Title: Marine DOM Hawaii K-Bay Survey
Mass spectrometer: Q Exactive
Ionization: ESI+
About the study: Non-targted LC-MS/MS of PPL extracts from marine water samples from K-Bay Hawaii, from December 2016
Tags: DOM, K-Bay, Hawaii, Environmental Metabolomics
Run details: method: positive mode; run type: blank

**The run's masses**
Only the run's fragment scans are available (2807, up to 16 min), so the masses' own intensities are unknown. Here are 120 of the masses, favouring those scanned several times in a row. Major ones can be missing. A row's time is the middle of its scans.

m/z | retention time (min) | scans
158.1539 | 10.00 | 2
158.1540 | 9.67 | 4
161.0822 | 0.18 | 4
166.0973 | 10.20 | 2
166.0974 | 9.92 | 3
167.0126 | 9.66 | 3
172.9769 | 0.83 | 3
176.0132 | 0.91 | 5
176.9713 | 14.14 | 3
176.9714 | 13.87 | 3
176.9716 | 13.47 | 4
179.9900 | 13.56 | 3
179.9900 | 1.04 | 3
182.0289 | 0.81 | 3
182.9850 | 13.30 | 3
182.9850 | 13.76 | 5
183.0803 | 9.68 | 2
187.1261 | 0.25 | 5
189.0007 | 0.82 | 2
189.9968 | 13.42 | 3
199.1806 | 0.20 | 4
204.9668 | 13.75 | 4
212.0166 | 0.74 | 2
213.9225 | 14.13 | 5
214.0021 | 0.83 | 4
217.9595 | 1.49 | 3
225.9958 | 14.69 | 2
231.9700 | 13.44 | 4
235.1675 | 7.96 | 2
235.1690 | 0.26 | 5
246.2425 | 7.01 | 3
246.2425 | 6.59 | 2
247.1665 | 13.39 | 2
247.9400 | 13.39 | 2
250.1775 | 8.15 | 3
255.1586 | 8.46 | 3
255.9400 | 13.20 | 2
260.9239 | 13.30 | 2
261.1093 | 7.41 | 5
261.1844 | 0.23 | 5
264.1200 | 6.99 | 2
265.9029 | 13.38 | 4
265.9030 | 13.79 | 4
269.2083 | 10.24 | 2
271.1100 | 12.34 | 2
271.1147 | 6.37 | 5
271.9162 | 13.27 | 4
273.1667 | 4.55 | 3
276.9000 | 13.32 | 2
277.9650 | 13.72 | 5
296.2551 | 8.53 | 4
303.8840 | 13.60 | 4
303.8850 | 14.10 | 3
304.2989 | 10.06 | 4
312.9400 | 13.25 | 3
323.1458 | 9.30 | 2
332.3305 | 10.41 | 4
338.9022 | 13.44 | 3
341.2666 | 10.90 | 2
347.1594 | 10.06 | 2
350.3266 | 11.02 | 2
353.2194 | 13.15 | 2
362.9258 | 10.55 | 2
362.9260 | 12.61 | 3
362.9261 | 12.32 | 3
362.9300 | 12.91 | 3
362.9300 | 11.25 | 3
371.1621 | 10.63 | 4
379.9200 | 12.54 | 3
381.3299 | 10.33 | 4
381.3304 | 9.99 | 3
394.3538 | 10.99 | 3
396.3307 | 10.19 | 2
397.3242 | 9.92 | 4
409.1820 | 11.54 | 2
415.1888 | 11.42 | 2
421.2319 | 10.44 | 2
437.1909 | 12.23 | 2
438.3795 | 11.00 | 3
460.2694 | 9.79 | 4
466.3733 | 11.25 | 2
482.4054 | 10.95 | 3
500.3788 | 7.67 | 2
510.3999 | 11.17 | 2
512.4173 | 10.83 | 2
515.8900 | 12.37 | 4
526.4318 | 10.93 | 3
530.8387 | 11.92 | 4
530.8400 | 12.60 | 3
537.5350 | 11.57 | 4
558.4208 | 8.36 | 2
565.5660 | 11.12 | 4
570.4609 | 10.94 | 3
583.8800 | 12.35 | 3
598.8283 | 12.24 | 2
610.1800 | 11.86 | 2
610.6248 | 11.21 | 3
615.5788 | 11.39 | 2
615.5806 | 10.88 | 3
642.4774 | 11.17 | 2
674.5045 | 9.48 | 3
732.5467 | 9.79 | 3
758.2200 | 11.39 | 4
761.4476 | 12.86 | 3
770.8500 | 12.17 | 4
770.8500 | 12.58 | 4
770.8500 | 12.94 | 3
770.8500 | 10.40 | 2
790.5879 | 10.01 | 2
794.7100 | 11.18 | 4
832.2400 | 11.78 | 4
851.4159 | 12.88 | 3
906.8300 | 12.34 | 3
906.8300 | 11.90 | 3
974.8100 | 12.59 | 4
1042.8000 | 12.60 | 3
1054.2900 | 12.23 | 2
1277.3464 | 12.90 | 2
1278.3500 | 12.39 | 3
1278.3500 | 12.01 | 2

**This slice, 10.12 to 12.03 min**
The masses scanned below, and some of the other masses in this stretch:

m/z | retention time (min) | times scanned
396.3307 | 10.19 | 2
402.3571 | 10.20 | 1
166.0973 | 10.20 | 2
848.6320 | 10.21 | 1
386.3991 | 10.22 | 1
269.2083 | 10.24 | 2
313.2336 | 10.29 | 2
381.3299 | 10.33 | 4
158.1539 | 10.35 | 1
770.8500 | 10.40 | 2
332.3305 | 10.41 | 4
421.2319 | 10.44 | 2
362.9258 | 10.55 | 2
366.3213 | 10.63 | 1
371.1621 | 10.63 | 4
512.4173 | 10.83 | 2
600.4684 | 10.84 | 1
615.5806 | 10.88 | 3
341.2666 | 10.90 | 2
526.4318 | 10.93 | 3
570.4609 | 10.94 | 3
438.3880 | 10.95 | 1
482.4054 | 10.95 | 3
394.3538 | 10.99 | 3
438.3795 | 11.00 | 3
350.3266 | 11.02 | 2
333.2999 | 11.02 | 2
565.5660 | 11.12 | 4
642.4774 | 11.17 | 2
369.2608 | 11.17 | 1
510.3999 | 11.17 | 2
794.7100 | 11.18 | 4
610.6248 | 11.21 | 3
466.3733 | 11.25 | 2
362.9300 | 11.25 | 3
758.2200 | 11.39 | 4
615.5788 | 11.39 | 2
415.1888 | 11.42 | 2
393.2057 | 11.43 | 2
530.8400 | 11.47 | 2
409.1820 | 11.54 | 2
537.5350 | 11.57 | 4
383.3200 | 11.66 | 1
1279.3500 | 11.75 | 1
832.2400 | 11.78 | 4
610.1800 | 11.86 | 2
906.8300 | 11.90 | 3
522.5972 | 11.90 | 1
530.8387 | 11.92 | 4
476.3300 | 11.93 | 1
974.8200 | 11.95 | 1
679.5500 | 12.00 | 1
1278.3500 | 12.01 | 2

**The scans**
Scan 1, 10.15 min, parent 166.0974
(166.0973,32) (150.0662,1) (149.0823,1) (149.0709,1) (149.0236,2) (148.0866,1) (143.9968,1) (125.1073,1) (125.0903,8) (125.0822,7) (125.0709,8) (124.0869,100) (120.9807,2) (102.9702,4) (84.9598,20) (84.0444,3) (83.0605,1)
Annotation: Ion C8H12N3O+, likely [M+H]+ of C8H11N3O; structure open.
Chance of each structure for C8H11N3O [M+H]+: N-(2,4-diaminophenyl)acetamide, CC(=O)Nc1ccc(N)cc1N, p=0.08; CC(=O)Nc1cnc(C)nc1C (in silico), p=0.05; N-(2,5-dimethylpyrimidin-4-yl)acetamide, CC(=O)Nc1nc(C)ncc1C (in silico), p=0.03; not listed, p=0.84
Fragment ions: 166.0973 precursor; 125.0709 C6H9N2O+ (C2H3N lost); 124.0869 C6H10N3+ (C2H2O lost)

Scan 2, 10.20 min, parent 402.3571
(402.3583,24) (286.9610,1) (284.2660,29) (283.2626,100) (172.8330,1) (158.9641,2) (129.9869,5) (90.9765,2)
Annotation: Tentative composition C23H48NO4+.
Chance of each structure: 2-hexadecanoyloxyethyl-bis(2-hydroxyethyl)-methylazanium, CCCCCCCCCCCCCCCC(=O)OCC[N+](C)(CCO)CCO as [M]+, p=0.37; 2-(2-prop-2-enoxyethoxy)ethyl hexadecanoate, C=CCOCCOCCOC(=O)CCCCCCCCCCCCCCC as [M+NH4]+, p=0.04; not listed, p=0.59
Fragment ions: 402.3583 precursor; 283.2626 C18H35O2+

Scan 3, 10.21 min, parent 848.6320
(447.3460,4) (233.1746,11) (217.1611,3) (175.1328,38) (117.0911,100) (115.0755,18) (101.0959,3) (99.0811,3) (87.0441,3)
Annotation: Likely CC(O)COC(C)COC(C)COC(C)COC(C)COC(C)COC(C)COC(C)COC(C)COC(C)COC(C)COC(C)COC(C)COC(C)CO (C42H86O15, [M+NH4]+). Likely class: Organooxygen compounds.
Chance of each structure for C42H86O15 [M+NH4]+: CC(O)COC(C)COC(C)COC(C)COC(C)COC(C)COC(C)COC(C)COC(C)COC(C)COC(C)COC(C)COC(C)COC(C)CO, p=0.78; not listed, p=0.22
Fragment ions: 447.3460 C28H47O4+; 233.1746 C12H25O4+; 175.1328 C9H19O3+; 117.0911 C6H13O2+; 115.0755 C6H11O2+

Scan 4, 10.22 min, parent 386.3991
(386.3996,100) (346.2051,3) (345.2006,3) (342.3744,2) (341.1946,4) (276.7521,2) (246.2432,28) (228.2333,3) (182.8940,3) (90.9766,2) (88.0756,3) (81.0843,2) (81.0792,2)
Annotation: Tentative composition C24H52NO2+. A better scan would help confirm this.
Chance of each structure for C24H52NO2 [M]+: didecyl-(2,3-dihydroxypropyl)-methylazanium, CCCCCCCCCC[N+](C)(CCCCCCCCCC)CC(O)CO, p=0.14; not listed, p=0.86
Fragment ions: 386.3996 precursor; 342.3744 C22H48NO+ (C2H4O lost); 246.2432 C14H32NO2+; 228.2333 C14H30NO+; 88.0756 C4H10NO+

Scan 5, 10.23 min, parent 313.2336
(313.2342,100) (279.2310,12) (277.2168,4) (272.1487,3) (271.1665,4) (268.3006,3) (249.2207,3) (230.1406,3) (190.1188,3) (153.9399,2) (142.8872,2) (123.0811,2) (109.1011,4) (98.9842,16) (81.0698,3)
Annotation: Tentative composition C16H34NaO4+. This ion alone may not settle the call.

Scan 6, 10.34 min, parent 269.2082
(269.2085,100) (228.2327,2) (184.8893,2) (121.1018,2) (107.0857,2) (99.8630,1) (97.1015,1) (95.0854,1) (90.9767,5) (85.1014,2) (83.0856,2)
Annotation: Tentative composition C14H30NaO3+. This ion alone may not settle the call.

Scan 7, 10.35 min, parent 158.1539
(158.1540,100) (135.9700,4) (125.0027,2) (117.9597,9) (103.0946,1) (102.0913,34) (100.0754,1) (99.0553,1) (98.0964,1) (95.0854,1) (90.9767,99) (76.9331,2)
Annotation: Ion C9H20NO+, likely [M+H]+ of C9H19NO; structure open.

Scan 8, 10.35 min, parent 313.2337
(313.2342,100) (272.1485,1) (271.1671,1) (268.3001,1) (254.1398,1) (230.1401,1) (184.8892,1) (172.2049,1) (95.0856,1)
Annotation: The ion is C16H34NaO4+. This ion alone may not settle the call.

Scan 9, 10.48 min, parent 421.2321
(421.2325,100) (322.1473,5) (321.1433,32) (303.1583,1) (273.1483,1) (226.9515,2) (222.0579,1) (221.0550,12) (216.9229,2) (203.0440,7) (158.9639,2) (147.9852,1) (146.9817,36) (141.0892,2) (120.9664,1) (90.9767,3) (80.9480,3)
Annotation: Ion C18H39NaO7P+, likely [M+Na]+ of C18H39O7P; structure open. Likely class: Organic phosphoric acids and derivatives.
Chance of each structure for C18H39O7P [M+Na]+: Tri(butoxyethyl)phosphate, CCCCOCCOP(=O)(OCCOCCCC)OCCOCCCC, p=0.17; not listed, p=0.83
Fragment ions: 421.2325 precursor; 321.1433 C12H27NaO6P+; 221.0550 C6H15NaO5P+; 203.0440 C6H13NaO4P+; 146.9817 C2H5NaO4P+; 141.0892 C6H14NaO2+

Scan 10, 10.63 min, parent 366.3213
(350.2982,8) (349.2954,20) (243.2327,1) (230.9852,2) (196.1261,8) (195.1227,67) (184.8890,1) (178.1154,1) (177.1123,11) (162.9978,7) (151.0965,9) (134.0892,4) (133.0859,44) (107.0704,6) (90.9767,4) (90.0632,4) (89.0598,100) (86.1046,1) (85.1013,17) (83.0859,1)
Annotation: Ion C19H44NO5+, likely [M+NH4]+ of C19H40O5; structure open. Likely class: Organooxygen compounds.
Chance of each structure for C19H40O5 [M+NH4]+: 2-[2-[2-(2-undecoxyethoxy)ethoxy]ethoxy]ethanol, CCCCCCCCCCCOCCOCCOCCOCCO, p=0.49; not listed, p=0.51
Fragment ions: 349.2954 C19H41O5+ (NH3 lost); 195.1227 C8H19O5+; 151.0965 C6H15O4+; 107.0704 C4H11O3+; 85.1013 C6H13+

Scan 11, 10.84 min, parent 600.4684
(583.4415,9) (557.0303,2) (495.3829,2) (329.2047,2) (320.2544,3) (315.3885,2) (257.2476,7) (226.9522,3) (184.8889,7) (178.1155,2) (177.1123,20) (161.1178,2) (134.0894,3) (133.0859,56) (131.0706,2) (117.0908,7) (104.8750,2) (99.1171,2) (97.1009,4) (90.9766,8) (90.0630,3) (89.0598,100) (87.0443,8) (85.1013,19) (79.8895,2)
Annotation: Ion C30H66NO10+, likely [M+NH4]+ of C30H62O10; structure open. Likely class: Organooxygen compounds.
Chance of each structure for C30H62O10 [M+NH4]+: CCCCCCCCCCOCC(C)OCC(C)OCCOCCOCCOCCOCCOCCOCCO, p=0.51; Polidocanol, CCCCCCCCCCCCOCCOCCOCCOCCOCCOCCOCCOCCOCCO, p=0.03; not listed, p=0.46
Fragment ions: 583.4415 C30H63O10+ (NH3 lost); 257.2476 C16H33O2+; 177.1123 C8H17O4+; 133.0859 C6H13O3+; 117.0908 C6H13O2+; 97.1009 C7H13+; 89.0598 C4H9O2+; 87.0443 C4H7O2+; 85.1013 C6H13+

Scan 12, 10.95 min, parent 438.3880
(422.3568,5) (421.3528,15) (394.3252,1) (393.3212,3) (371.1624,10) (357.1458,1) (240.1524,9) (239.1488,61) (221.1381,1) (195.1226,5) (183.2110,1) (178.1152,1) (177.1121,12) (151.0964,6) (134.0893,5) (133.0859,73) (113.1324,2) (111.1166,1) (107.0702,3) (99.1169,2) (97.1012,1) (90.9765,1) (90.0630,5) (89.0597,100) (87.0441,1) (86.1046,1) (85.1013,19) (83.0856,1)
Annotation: Unknown.

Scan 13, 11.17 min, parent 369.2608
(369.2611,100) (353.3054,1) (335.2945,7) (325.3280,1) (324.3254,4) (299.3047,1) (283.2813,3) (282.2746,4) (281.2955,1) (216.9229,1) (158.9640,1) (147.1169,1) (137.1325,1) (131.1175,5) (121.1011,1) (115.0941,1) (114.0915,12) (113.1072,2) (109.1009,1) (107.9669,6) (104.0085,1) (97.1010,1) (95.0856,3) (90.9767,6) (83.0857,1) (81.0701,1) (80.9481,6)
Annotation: The ion is C19H38NaO5+. This ion alone may not settle the call.

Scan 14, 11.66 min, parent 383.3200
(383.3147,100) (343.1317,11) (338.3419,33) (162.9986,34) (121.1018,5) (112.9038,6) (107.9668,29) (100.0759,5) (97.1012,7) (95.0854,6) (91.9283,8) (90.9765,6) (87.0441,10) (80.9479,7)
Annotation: Not annotated.

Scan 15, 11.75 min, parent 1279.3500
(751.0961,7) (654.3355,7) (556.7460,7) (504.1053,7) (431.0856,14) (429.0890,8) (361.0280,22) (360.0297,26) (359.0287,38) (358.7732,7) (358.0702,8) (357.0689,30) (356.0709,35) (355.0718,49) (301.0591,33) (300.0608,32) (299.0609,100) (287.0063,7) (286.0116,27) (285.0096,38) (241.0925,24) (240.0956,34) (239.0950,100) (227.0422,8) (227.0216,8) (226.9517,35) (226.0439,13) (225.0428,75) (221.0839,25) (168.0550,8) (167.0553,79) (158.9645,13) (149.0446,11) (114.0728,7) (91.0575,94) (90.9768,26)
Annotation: Likely siloxane background ion.

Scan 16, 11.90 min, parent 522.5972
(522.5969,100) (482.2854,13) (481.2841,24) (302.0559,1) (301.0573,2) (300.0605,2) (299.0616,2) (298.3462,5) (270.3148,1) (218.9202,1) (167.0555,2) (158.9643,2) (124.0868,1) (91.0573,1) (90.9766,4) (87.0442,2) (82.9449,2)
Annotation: Tentative composition C36H76N+. A better scan would help confirm this.

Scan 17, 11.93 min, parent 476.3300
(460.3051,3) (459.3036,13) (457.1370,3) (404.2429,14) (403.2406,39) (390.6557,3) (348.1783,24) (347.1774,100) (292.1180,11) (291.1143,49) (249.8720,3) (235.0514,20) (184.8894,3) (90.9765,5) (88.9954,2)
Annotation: [M+NH4]+ of C28H43O3P; best candidate, uncertain: bis(2,4-ditert-butylphenyl) hydrogen phosphite, CC(C)(C)c1ccc(OP(O)Oc2ccc(C(C)(C)C)cc2C(C)(C)C)c(C(C)(C)C)c1. Likely class: Benzene and substituted derivatives.
Chance of each structure for C28H43O3P [M+NH4]+: bis(2,4-ditert-butylphenyl) hydrogen phosphite, CC(C)(C)c1ccc(OP(O)Oc2ccc(C(C)(C)C)cc2C(C)(C)C)c(C(C)(C)C)c1, p=0.58; not listed, p=0.42
Fragment ions: 459.3036 C28H44O3P+ (NH3 lost); 403.2406 C24H36O3P+ (C4H11N lost); 347.1774 C20H28O3P+; 291.1143 C16H20O3P+; 235.0514 C12H12O3P+

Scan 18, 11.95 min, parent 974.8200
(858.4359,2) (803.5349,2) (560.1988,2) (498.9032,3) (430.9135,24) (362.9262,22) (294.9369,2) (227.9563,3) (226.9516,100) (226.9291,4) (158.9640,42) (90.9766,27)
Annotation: Likely salt cluster ion.

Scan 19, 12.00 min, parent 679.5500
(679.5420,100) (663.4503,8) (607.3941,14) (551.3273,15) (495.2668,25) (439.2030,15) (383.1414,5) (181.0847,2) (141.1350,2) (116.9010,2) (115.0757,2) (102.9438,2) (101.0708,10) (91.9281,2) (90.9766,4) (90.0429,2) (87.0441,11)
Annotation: No confident match or formula.

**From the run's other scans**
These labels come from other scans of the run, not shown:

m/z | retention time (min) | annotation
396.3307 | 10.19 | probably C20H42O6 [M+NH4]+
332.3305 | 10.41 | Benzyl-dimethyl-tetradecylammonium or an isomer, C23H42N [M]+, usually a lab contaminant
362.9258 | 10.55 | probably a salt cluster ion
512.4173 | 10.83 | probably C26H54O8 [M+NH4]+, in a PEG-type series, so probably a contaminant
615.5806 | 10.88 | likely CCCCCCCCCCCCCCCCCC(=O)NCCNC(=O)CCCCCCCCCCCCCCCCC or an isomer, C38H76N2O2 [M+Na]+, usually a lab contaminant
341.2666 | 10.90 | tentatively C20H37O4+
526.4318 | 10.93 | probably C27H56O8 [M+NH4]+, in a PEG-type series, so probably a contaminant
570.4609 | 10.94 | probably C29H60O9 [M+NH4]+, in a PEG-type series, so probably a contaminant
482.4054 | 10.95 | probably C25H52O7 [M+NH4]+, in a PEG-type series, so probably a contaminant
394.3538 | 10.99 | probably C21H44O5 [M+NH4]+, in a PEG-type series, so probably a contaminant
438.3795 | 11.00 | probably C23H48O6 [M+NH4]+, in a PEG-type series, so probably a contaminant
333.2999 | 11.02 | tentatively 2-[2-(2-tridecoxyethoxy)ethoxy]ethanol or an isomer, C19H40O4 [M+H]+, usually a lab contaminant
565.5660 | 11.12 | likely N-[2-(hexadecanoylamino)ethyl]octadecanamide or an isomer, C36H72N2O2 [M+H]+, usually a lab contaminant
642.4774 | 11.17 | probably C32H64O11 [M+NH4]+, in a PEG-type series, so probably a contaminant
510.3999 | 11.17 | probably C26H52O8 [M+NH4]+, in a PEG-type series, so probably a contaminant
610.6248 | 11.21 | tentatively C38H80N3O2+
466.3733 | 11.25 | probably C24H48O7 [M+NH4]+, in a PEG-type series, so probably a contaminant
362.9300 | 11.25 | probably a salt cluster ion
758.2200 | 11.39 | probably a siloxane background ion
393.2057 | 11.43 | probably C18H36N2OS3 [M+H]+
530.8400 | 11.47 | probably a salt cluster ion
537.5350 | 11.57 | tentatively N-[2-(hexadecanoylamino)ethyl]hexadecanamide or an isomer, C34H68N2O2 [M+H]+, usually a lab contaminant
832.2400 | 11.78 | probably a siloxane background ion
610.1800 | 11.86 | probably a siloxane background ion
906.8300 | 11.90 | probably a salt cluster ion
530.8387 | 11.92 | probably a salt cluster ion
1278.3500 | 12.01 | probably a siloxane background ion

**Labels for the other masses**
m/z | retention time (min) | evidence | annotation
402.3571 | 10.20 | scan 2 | tentatively C23H48NO4+
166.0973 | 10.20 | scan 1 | probably C8H11N3O [M+H]+
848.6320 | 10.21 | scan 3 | likely CC(O)COC(C)COC(C)COC(C)COC(C)COC(C)COC(C)COC(C)COC(C)COC(C)COC(C)COC(C)COC(C)COC(C)CO, C42H86O15 [M+NH4]+, usually a lab contaminant
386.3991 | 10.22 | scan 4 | tentatively C24H52NO2+
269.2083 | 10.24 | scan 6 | tentatively C14H30NaO3+
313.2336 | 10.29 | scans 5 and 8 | tentatively C16H34NaO4+
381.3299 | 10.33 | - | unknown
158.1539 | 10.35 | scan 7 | probably C9H19NO [M+H]+
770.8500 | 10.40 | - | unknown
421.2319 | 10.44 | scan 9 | probably C18H39O7P [M+Na]+
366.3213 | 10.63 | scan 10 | probably C19H40O5 [M+NH4]+
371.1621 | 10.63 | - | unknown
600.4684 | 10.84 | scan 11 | probably C30H62O10 [M+NH4]+, in a PEG-type series, so probably a contaminant
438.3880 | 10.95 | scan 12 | unknown
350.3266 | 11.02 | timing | probably [M+NH4]+ of the molecule that gives 333.2999 (tentatively 2-[2-(2-tridecoxyethoxy)ethoxy]ethanol or an isomer), usually a lab contaminant
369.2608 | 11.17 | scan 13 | probably C19H38NaO5+
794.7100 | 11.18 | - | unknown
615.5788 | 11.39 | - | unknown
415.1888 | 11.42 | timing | probably [M+Na]+ of the molecule that gives 393.2057 (C18H36N2OS3)
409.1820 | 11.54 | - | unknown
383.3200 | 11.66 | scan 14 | unknown
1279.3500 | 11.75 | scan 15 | probably a siloxane background ion
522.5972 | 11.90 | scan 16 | tentatively C36H76N+
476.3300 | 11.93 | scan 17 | tentatively bis(2,4-ditert-butylphenyl) hydrogen phosphite, C28H43O3P [M+NH4]+, usually a lab contaminant
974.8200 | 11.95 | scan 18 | probably a salt cluster ion
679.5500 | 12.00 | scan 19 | unknown

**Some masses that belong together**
- At 11.02 min, 2 masses probably come from one molecule, tentatively 2-[2-(2-tridecoxyethoxy)ethoxy]ethanol or an isomer (C19H40O4), usually a lab contaminant: 333.2999 [M+H]+ and 350.3266 [M+NH4]+.
- At 11.43 min, 2 masses probably come from one molecule, C18H36N2OS3: 393.2057 [M+H]+ and 415.1888 [M+Na]+.